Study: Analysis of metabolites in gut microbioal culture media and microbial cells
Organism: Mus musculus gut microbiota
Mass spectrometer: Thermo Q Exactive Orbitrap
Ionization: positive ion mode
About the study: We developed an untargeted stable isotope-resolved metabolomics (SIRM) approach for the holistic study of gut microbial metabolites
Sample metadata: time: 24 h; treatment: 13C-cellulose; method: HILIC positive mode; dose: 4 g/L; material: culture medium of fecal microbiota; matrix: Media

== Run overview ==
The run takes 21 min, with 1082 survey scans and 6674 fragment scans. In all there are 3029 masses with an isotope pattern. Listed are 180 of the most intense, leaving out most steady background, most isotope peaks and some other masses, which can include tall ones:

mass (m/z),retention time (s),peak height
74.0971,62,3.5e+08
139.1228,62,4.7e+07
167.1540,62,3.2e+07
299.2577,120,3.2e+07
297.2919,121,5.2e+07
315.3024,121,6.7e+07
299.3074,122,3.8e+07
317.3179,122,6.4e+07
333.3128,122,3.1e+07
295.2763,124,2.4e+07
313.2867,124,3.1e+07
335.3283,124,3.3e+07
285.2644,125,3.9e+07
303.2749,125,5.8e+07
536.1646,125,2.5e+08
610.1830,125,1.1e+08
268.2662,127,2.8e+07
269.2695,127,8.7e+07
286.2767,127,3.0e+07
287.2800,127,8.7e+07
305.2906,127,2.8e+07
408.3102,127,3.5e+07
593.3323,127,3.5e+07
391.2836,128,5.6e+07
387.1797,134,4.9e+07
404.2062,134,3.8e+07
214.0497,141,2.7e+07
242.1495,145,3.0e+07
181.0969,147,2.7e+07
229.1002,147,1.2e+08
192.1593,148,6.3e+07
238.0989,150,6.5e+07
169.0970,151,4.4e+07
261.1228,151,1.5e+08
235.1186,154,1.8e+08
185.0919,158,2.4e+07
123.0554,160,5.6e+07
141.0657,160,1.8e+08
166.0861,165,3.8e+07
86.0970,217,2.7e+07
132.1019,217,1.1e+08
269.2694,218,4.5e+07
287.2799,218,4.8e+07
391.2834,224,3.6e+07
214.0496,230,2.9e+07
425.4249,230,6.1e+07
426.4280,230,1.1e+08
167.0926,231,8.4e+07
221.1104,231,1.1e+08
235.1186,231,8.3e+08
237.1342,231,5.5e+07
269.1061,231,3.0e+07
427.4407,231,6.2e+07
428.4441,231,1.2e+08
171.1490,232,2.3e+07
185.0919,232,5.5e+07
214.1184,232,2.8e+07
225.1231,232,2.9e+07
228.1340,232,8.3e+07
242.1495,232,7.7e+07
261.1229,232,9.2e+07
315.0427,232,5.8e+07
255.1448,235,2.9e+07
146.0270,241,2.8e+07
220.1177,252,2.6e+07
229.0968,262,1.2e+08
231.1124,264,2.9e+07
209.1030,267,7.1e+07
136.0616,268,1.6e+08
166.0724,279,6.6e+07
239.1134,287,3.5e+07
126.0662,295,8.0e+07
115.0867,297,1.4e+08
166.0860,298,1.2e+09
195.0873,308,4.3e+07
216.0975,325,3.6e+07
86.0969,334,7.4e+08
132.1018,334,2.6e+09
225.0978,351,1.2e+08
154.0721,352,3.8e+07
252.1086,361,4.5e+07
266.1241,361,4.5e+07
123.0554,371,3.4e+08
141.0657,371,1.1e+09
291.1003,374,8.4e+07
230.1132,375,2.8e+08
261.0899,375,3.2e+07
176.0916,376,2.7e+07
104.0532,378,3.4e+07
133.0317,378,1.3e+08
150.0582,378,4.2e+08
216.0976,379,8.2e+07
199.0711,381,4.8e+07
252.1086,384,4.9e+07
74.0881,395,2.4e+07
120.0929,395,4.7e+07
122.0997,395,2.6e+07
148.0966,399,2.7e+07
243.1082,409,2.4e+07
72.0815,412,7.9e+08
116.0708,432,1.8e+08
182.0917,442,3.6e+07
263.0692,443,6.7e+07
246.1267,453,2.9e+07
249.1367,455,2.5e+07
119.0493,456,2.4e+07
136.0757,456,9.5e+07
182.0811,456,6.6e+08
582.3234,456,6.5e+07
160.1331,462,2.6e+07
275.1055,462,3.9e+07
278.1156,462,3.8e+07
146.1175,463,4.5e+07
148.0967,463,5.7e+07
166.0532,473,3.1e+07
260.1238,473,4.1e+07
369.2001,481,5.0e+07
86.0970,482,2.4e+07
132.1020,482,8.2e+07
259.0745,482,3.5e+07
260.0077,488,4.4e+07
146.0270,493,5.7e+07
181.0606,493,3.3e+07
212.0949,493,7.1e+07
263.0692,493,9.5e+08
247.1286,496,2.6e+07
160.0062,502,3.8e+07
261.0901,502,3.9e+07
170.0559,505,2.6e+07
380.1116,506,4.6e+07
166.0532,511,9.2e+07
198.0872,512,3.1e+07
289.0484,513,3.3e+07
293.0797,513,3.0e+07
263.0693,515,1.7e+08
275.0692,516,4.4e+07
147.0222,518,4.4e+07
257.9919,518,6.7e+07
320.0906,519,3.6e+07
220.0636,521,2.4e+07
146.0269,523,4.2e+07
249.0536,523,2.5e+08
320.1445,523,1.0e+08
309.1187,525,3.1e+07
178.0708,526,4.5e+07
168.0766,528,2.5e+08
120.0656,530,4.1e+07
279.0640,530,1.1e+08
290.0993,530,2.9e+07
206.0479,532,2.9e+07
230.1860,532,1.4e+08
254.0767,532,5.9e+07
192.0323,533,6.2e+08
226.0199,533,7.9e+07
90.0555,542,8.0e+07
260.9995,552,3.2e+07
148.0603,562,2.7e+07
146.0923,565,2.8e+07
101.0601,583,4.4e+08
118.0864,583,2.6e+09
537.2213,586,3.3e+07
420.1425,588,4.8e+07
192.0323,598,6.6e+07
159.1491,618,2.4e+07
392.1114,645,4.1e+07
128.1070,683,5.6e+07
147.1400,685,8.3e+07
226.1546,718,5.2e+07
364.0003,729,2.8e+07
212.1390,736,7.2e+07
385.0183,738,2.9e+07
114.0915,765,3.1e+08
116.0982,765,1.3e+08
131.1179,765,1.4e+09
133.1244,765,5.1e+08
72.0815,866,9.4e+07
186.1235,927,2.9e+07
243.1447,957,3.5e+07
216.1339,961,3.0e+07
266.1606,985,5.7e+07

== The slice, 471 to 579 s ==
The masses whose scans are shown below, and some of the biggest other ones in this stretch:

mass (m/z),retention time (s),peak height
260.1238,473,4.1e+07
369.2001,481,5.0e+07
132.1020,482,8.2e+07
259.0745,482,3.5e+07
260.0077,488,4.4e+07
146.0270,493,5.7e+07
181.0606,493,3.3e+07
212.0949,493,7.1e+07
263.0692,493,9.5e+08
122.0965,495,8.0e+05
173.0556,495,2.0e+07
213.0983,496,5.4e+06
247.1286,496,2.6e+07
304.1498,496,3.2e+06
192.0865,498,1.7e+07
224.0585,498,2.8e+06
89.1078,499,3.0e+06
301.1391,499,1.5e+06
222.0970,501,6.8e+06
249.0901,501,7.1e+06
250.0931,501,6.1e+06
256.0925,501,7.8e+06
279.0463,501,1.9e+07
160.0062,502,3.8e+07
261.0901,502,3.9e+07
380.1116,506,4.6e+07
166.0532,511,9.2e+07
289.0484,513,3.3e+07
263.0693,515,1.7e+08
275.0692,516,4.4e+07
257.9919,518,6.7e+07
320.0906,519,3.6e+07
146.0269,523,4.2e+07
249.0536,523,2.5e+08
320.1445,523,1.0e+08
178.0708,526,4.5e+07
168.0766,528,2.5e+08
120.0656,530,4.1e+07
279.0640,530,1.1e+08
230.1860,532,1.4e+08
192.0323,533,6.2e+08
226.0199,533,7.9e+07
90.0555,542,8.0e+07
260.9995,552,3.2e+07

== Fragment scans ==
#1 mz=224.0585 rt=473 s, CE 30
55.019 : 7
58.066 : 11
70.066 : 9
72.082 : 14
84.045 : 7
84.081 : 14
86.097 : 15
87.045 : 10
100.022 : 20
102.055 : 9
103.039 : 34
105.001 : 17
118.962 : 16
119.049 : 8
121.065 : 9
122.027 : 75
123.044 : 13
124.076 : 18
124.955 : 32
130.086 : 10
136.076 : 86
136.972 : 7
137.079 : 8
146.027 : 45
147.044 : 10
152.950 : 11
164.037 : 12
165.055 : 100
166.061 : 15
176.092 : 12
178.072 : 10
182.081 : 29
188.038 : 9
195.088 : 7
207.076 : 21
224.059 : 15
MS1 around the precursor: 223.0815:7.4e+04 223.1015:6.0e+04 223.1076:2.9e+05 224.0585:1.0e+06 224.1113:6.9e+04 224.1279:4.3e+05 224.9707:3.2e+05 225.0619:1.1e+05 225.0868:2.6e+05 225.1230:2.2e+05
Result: Composition C7H14NO5S+; not identified further. Another ion of the same compound would help confirm this. Confidence 0.94.
Assigned peaks: 55.019 C3H3O+; 58.066 C3H8N+; 70.066 C4H8N+; 72.082 C4H10N+; 84.045 C4H6NO+; 84.081 C5H10N+; 86.097 C5H12N+; 87.045 C4H7O2+; 100.022 C4H6NS+; 102.055 C4H8NO2+; 103.039 C4H7O3+; 105.001 C3H5O2S+; 122.027 C3H8NO2S+; 123.044 C7H7O2+; 124.076 C7H10NO+; 124.955 CHO5S+ (C6H13N lost); 130.086 C6H12NO2+ (CH2O3S lost); 146.027 C5H8NO2S+ (C2H6O3 lost); 164.037 C5H10NO3S+ (C2H4O2 lost); 176.092 C7H14NO4+ (OS lost); 178.072 C6H12NO5+ (CH2S lost); 188.038 C7H10NO3S+ (2 H2O lost); 224.059 C7H14NO5S+ precursor

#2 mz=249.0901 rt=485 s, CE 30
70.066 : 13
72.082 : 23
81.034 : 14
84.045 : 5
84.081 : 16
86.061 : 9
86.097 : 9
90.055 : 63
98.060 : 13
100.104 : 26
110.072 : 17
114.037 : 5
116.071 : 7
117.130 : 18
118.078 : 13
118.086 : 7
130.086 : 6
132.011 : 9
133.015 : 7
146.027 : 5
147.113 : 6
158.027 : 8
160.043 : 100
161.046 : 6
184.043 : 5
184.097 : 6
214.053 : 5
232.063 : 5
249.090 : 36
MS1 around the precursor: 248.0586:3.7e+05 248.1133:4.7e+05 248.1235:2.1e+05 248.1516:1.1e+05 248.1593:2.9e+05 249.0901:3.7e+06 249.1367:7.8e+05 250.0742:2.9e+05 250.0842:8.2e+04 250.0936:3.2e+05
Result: Best formula C9H16N2O4S as [M+H]+; not identified further.
Assigned peaks: 70.066 C4H8N+; 72.082 C4H10N+; 81.034 C5H5O+; 84.045 C4H6NO+; 84.081 C5H10N+; 86.061 C4H8NO+; 86.097 C5H12N+; 90.055 C3H8NO2+; 98.060 C5H8NO+; 114.037 C5H8NS+; 116.071 C5H10NO2+; 118.078 C9H10+•; 118.086 C5H12NO2+; 130.086 C6H12NO2+; 132.011 C4H6NO2S+; 146.027 C5H8NO2S+; 147.113 C6H15N2O2+; 158.027 C6H8NO2S+ (C3H9NO2 lost); 160.043 C6H10NO2S+ (C3H7NO2 lost); 184.043 C8H10NO2S+; 184.097 C9H14NO3+ (H3NOS lost); 214.053 C9H12NO3S+ (H2O + NH3 lost); 232.063 C9H14NO4S+ (NH3 lost); 249.090 C9H17N2O4S+ precursor

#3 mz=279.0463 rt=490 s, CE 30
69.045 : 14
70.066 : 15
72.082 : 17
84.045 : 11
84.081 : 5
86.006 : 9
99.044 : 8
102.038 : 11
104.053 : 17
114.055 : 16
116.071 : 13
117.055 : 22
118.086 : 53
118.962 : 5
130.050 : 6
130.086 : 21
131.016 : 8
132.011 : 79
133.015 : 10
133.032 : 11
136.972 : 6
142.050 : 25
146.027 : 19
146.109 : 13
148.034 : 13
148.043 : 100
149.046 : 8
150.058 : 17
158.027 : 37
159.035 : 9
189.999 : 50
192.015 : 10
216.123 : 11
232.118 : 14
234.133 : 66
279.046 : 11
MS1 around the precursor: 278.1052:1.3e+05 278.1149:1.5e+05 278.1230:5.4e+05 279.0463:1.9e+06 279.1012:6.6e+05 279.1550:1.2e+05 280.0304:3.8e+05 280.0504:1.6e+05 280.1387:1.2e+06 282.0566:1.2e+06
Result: Low-mass fragments fit 117.055 C5H9O3+, 99.044 C5H7O2+, 72.082 C4H10N+, 70.066 C4H8N+, 69.045 C3H5N2+. No confident formula. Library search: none.

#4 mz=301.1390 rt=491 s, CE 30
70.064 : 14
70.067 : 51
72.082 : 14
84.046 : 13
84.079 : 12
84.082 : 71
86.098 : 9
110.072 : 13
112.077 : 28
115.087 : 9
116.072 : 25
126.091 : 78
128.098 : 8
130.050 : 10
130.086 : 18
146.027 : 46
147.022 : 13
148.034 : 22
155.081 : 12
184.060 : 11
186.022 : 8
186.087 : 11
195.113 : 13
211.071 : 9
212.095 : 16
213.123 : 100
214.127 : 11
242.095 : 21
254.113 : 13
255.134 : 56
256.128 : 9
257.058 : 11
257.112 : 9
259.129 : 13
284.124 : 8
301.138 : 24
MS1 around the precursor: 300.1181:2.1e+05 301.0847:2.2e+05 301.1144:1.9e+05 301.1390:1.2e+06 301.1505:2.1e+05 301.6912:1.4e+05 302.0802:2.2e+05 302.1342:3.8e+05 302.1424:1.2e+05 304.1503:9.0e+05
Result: Likely formula C13H20N2O6 ([M+H]+, ion C13H21N2O6+). Confidence 0.89.
Assigned peaks: 70.064 C4H8N+; 112.077 C6H10NO+; 115.087 C5H11N2O+; 116.072 C5H10NO2+; 126.091 C7H12NO+; 130.050 C5H8NO3+; 130.086 C6H12NO2+; 155.081 C7H11N2O2+; 184.060 C8H10NO4+; 195.113 C10H15N2O2+; 211.071 C9H11N2O4+ (C4H10O2 lost); 212.095 C13H12N2O+•; 213.123 C10H17N2O3+ (C3H4O3 lost); 255.134 C12H19N2O4+ (CH2O2 lost); 257.112 C11H17N2O5+ (C2H4O lost); 259.129 C11H19N2O5+ (C2H2O lost); 301.138 C13H21N2O6+ precursor

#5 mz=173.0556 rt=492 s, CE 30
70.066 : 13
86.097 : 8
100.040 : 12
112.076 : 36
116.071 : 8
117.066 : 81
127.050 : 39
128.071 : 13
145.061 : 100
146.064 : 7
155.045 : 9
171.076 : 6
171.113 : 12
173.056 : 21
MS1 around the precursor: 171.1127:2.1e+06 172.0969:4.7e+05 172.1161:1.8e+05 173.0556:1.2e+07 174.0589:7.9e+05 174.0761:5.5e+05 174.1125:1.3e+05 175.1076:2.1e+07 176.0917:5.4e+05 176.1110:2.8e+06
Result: Composition C6H9N2O4+; not identified further. Confidence 0.97.
Assigned peaks: 70.066 C4H8N+; 100.040 C4H6NO2+ (C2H3NO2 lost); 117.066 C4H9N2O2+ (C2O2 lost); 127.050 C5H7N2O2+ (CH2O2 lost); 145.061 C5H9N2O3+ (CO lost); 155.045 C6H7N2O3+ (H2O lost); 173.056 C6H9N2O4+ precursor

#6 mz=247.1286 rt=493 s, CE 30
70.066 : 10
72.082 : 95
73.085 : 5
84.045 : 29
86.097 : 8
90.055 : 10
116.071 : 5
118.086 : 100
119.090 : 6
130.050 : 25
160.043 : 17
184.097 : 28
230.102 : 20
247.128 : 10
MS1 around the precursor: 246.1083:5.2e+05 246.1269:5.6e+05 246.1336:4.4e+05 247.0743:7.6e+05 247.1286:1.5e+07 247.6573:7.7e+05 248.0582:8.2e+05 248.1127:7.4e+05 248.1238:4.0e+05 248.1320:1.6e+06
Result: [M+H]+ of C10H18N2O5; best candidate, uncertain: gamma-glutamylvaline, CC(C)C(NC(=O)CCC(N)C(=O)O)C(=O)O. Confidence 0.68. Class: Carboxylic acids and derivatives.
Assigned peaks: 70.066 C4H8N+; 72.082 C4H10N+; 84.045 C4H6NO+; 86.097 C5H12N+; 90.055 C3H8NO2+; 116.071 C5H10NO2+; 118.086 C5H12NO2+; 130.050 C5H8NO3+; 184.097 C9H14NO3+ (CH5NO2 lost); 230.102 C10H16NO5+ (NH3 lost); 247.128 C10H19N2O5+ precursor
Possible structures for C10H18N2O5 [M+H]+ (probability): 0.68 gamma-glutamylvaline, CC(C)C(NC(=O)CCC(N)C(=O)O)C(=O)O; 0.04 2-amino-5-[[(1S)-1-carboxybutyl]amino]-5-oxopentanoic acid, CCCC(NC(=O)CCC(N)C(=O)O)C(=O)O; 0.28 not listed

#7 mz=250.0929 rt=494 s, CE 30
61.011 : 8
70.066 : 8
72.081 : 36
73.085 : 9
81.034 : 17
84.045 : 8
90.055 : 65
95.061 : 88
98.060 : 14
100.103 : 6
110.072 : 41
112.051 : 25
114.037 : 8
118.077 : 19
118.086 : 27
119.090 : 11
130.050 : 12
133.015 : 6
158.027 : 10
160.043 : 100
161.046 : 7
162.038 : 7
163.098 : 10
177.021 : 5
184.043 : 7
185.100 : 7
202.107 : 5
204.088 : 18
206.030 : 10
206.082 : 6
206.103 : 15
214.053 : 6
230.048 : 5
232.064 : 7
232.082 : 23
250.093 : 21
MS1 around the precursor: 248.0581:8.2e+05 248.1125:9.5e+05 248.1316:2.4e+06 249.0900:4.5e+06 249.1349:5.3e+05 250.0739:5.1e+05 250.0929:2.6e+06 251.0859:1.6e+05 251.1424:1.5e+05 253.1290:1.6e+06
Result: Neutral losses: H2O to 232.082, CO2 to 206.103, CH2O2 to 204.088. Low-mass fragments fit 130.050 C5H8NO3+, 118.086 C5H12NO2+, 98.060 C5H8NO+, 95.061 C5H7N2+, 90.055 C3H8NO2+, 84.045 C4H6NO+, 81.034 C5H5O+, 72.081 C4H10N+, 70.066 C4H8N+. No confident formula. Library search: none.

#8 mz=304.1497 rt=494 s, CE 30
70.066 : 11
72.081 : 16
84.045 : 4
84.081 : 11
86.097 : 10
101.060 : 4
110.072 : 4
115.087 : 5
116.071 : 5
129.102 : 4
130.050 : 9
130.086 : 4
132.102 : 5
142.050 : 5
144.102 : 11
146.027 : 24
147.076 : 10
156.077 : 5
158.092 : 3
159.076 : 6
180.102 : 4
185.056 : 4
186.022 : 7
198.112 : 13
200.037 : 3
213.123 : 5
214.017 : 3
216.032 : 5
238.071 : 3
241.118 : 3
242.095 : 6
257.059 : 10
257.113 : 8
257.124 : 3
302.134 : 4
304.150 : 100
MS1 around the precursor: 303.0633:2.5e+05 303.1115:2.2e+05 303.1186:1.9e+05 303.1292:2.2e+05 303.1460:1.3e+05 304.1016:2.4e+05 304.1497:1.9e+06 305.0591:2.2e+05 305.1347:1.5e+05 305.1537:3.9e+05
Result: Ion formula probably C12H22N3O6+. The call may need more than this one scan. Confidence 0.60.
Assigned peaks: 70.066 C4H8N+; 72.081 C4H10N+; 84.045 C4H6NO+; 84.081 C5H10N+; 86.097 C5H12N+; 101.060 C5H9O2+; 110.072 C5H8N3+; 115.087 C5H11N2O+; 116.071 C5H10NO2+; 129.102 C6H13N2O+; 130.050 C5H8NO3+; 130.086 C6H12NO2+; 132.102 C6H14NO2+; 142.050 C6H8NO3+; 144.102 C7H14NO2+; 147.076 C5H11N2O3+; 156.077 C6H10N3O2+; 158.092 C6H12N3O2+; 159.076 C6H11N2O3+; 180.102 C10H14NO2+; 185.056 C7H9N2O4+; 198.112 C10H16NO3+; 213.123 C10H17N2O3+ (C2H5NO3 lost); 241.118 C11H17N2O4+ (CH5NO2 lost); 257.113 C11H17N2O5+ (CH5NO lost); 304.150 C12H22N3O6+ precursor

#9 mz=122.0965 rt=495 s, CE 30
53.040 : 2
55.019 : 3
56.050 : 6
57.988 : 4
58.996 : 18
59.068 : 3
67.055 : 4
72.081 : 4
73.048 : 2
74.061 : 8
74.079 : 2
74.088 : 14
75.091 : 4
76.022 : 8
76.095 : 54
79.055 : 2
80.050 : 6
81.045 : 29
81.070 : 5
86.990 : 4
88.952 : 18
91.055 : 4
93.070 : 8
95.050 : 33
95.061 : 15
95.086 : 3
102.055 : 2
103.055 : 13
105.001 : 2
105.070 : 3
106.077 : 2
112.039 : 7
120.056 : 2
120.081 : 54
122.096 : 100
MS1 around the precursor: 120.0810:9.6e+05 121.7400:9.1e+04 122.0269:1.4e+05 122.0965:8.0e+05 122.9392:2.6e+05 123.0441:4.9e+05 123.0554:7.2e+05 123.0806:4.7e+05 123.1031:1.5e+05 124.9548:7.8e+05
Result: Ion formula probably C8H12N+. The call may need more than this one scan.

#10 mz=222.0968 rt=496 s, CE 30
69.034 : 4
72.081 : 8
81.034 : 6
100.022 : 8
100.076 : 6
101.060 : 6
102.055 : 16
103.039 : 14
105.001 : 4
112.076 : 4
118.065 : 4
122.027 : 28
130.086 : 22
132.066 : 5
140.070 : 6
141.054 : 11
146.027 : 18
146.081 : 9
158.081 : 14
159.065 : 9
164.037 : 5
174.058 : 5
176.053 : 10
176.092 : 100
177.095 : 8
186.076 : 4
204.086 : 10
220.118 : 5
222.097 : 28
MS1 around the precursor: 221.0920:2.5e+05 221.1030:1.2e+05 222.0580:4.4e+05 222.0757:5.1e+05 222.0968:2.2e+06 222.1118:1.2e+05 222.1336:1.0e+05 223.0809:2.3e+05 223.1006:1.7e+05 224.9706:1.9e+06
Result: Likely formula C8H15NO6 ([M+H]+, ion C8H16NO6+). Confidence 0.99. Class: Carboxylic acids and derivatives.
Assigned peaks: 69.034 C4H5O+; 72.081 C4H10N+; 81.034 C5H5O+; 100.076 C5H10NO+; 101.060 C5H9O2+; 102.055 C4H8NO2+; 103.039 C4H7O3+; 112.076 C6H10NO+; 130.086 C6H12NO2+ (C2H4O4 lost); 132.066 C5H10NO3+ (C3H6O3 lost); 140.070 C7H10NO2+; 141.054 C7H9O3+; 146.081 C6H12NO3+ (C2H4O3 lost); 158.081 C7H12NO3+ (CH2O2 + H2O lost); 159.065 C7H11O4+ (CH5NO2 lost); 176.092 C7H14NO4+ (CH2O2 lost); 186.076 C8H12NO4+ (2 H2O lost); 204.086 C8H14NO5+ (H2O lost); 222.097 C8H16NO6+ precursor

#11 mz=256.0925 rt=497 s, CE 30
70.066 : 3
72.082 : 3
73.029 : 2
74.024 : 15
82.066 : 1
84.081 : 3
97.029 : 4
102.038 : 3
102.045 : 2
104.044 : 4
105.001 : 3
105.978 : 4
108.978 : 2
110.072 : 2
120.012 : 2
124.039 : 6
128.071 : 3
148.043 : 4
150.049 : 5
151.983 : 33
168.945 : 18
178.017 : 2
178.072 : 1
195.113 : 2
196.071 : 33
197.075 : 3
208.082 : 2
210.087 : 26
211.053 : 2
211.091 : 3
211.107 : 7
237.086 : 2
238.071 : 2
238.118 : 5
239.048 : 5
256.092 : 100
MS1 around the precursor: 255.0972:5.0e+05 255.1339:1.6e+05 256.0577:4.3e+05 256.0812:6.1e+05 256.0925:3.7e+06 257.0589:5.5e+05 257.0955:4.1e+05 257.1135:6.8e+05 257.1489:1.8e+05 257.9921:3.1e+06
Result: Neutral losses: CH2O2 to 210.087, C2H4O2 to 196.071. Low-mass fragments fit 97.029 C5H5O2+, 84.081 C5H10N+, 74.024 C2H4NO2+, 73.029 C3H5O2+, 72.082 C4H10N+, 70.066 C4H8N+. No confident formula. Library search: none.

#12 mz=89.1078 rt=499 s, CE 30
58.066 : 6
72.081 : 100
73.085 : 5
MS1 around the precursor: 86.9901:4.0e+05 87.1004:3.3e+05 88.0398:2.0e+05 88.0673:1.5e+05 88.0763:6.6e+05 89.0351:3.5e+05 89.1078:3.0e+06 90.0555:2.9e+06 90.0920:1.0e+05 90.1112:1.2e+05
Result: Likely formula C4H12N2 ([M+H]+, ion C4H13N2+). Confidence 0.88. Class: Organonitrogen compounds.
Assigned peaks: 58.066 C3H8N+ (CH5N lost); 72.081 C4H10N+ (NH3 lost)
Possible structures for C4H12N2 [M+H]+ (probability): 0.45 Putrescine, NCCCCN; 0.55 not listed

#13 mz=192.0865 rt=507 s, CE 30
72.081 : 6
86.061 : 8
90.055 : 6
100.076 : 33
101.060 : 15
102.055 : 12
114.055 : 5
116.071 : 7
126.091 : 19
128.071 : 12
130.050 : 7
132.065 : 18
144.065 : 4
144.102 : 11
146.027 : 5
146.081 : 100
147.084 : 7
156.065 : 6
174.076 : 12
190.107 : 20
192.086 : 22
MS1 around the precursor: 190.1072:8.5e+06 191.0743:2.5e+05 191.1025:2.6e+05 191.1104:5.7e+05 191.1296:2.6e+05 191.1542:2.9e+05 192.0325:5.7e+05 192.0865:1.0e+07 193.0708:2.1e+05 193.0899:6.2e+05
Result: Likely formula C7H13NO5 ([M+H]+, ion C7H14NO5+). Confidence 0.95. Class: Carboxylic acids and derivatives.
Assigned peaks: 72.081 C4H10N+; 86.061 C4H8NO+; 90.055 C3H8NO2+; 100.076 C5H10NO+ (C2H4O4 lost); 101.060 C5H9O2+ (C2H5NO3 lost); 102.055 C4H8NO2+ (C3H6O3 lost); 114.055 C5H8NO2+ (C2H6O3 lost); 116.071 C5H10NO2+ (C2H4O3 lost); 128.071 C6H10NO2+ (CH2O2 + H2O lost); 130.050 C5H8NO3+ (C2H6O2 lost); 132.065 C5H10NO3+ (C2H4O2 lost); 144.065 C6H10NO3+ (CH4O2 lost); 146.081 C6H12NO3+ (CH2O2 lost); 156.065 C7H10NO3+ (2 H2O lost); 174.076 C7H12NO4+ (H2O lost); 192.086 C7H14NO5+ precursor
Possible structures for C7H13NO5 [M+H]+ (probability): 0.20 CC(NC(C(=O)O)C(C)O)C(=O)O; 0.80 not listed

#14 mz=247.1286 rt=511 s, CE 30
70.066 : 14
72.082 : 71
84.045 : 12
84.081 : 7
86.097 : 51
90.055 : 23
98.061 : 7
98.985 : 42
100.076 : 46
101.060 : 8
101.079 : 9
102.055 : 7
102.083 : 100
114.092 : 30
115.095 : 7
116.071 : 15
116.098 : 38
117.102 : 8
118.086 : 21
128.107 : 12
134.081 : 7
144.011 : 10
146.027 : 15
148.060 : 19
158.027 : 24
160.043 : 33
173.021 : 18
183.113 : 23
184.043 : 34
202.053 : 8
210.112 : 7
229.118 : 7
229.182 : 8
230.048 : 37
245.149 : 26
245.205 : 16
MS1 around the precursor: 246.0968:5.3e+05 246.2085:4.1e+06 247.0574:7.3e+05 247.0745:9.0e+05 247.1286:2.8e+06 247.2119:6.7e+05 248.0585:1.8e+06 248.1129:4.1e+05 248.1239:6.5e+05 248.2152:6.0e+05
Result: Ion formula probably C10H19N2O5+. This scan alone may not settle the call. The spectrum may be mixed.

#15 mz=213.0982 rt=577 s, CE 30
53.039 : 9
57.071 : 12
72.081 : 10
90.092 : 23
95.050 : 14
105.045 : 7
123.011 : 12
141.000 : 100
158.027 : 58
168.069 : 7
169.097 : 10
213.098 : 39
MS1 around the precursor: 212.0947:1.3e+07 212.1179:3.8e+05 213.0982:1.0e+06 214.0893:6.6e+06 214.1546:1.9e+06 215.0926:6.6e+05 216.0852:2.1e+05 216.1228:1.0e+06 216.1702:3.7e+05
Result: Ion formula probably C7H18NO4S+. What was isolated is the M+1 isotope of that ion.

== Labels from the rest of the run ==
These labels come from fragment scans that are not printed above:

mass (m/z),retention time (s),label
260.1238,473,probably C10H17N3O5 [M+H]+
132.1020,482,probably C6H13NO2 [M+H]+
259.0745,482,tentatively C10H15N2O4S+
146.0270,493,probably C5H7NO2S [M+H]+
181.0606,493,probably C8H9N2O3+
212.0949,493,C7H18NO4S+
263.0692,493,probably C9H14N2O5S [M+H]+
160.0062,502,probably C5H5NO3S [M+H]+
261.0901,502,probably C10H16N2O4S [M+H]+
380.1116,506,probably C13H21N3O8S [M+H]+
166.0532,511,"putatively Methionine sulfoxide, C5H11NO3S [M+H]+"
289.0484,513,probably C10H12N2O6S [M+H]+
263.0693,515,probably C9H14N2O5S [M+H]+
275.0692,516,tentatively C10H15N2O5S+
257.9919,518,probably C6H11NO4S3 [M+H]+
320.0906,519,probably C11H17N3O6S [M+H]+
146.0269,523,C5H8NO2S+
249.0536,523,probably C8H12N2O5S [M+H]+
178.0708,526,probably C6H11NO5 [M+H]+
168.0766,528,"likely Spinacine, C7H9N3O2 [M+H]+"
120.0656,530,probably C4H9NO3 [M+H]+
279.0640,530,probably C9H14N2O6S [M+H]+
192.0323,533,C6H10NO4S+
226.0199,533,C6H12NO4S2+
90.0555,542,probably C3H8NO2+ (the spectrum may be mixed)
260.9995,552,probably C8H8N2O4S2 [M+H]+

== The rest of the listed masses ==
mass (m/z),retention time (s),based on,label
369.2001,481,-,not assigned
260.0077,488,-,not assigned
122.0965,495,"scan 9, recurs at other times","tentatively C8H12N+ (perhaps background, or a peak's tail)"
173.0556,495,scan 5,C6H9N2O4+
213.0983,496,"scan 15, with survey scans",probably an isotope peak of 212.0949
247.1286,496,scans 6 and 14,"tentatively gamma-glutamylvaline, C10H18N2O5 [M+H]+"
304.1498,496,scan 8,tentatively C12H22N3O6+
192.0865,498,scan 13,probably C7H13NO5 [M+H]+
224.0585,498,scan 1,probably C7H14NO5S+
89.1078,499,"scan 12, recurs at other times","probably C4H12N2 [M+H]+ (perhaps background, or a peak's tail)"
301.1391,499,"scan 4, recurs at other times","probably C13H20N2O6 [M+H]+ (perhaps background, or a peak's tail)"
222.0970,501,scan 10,probably C8H15NO6 [M+H]+
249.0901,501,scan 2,probably C9H16N2O4S [M+H]+
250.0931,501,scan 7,not assigned
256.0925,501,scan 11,not assigned
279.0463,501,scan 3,not assigned
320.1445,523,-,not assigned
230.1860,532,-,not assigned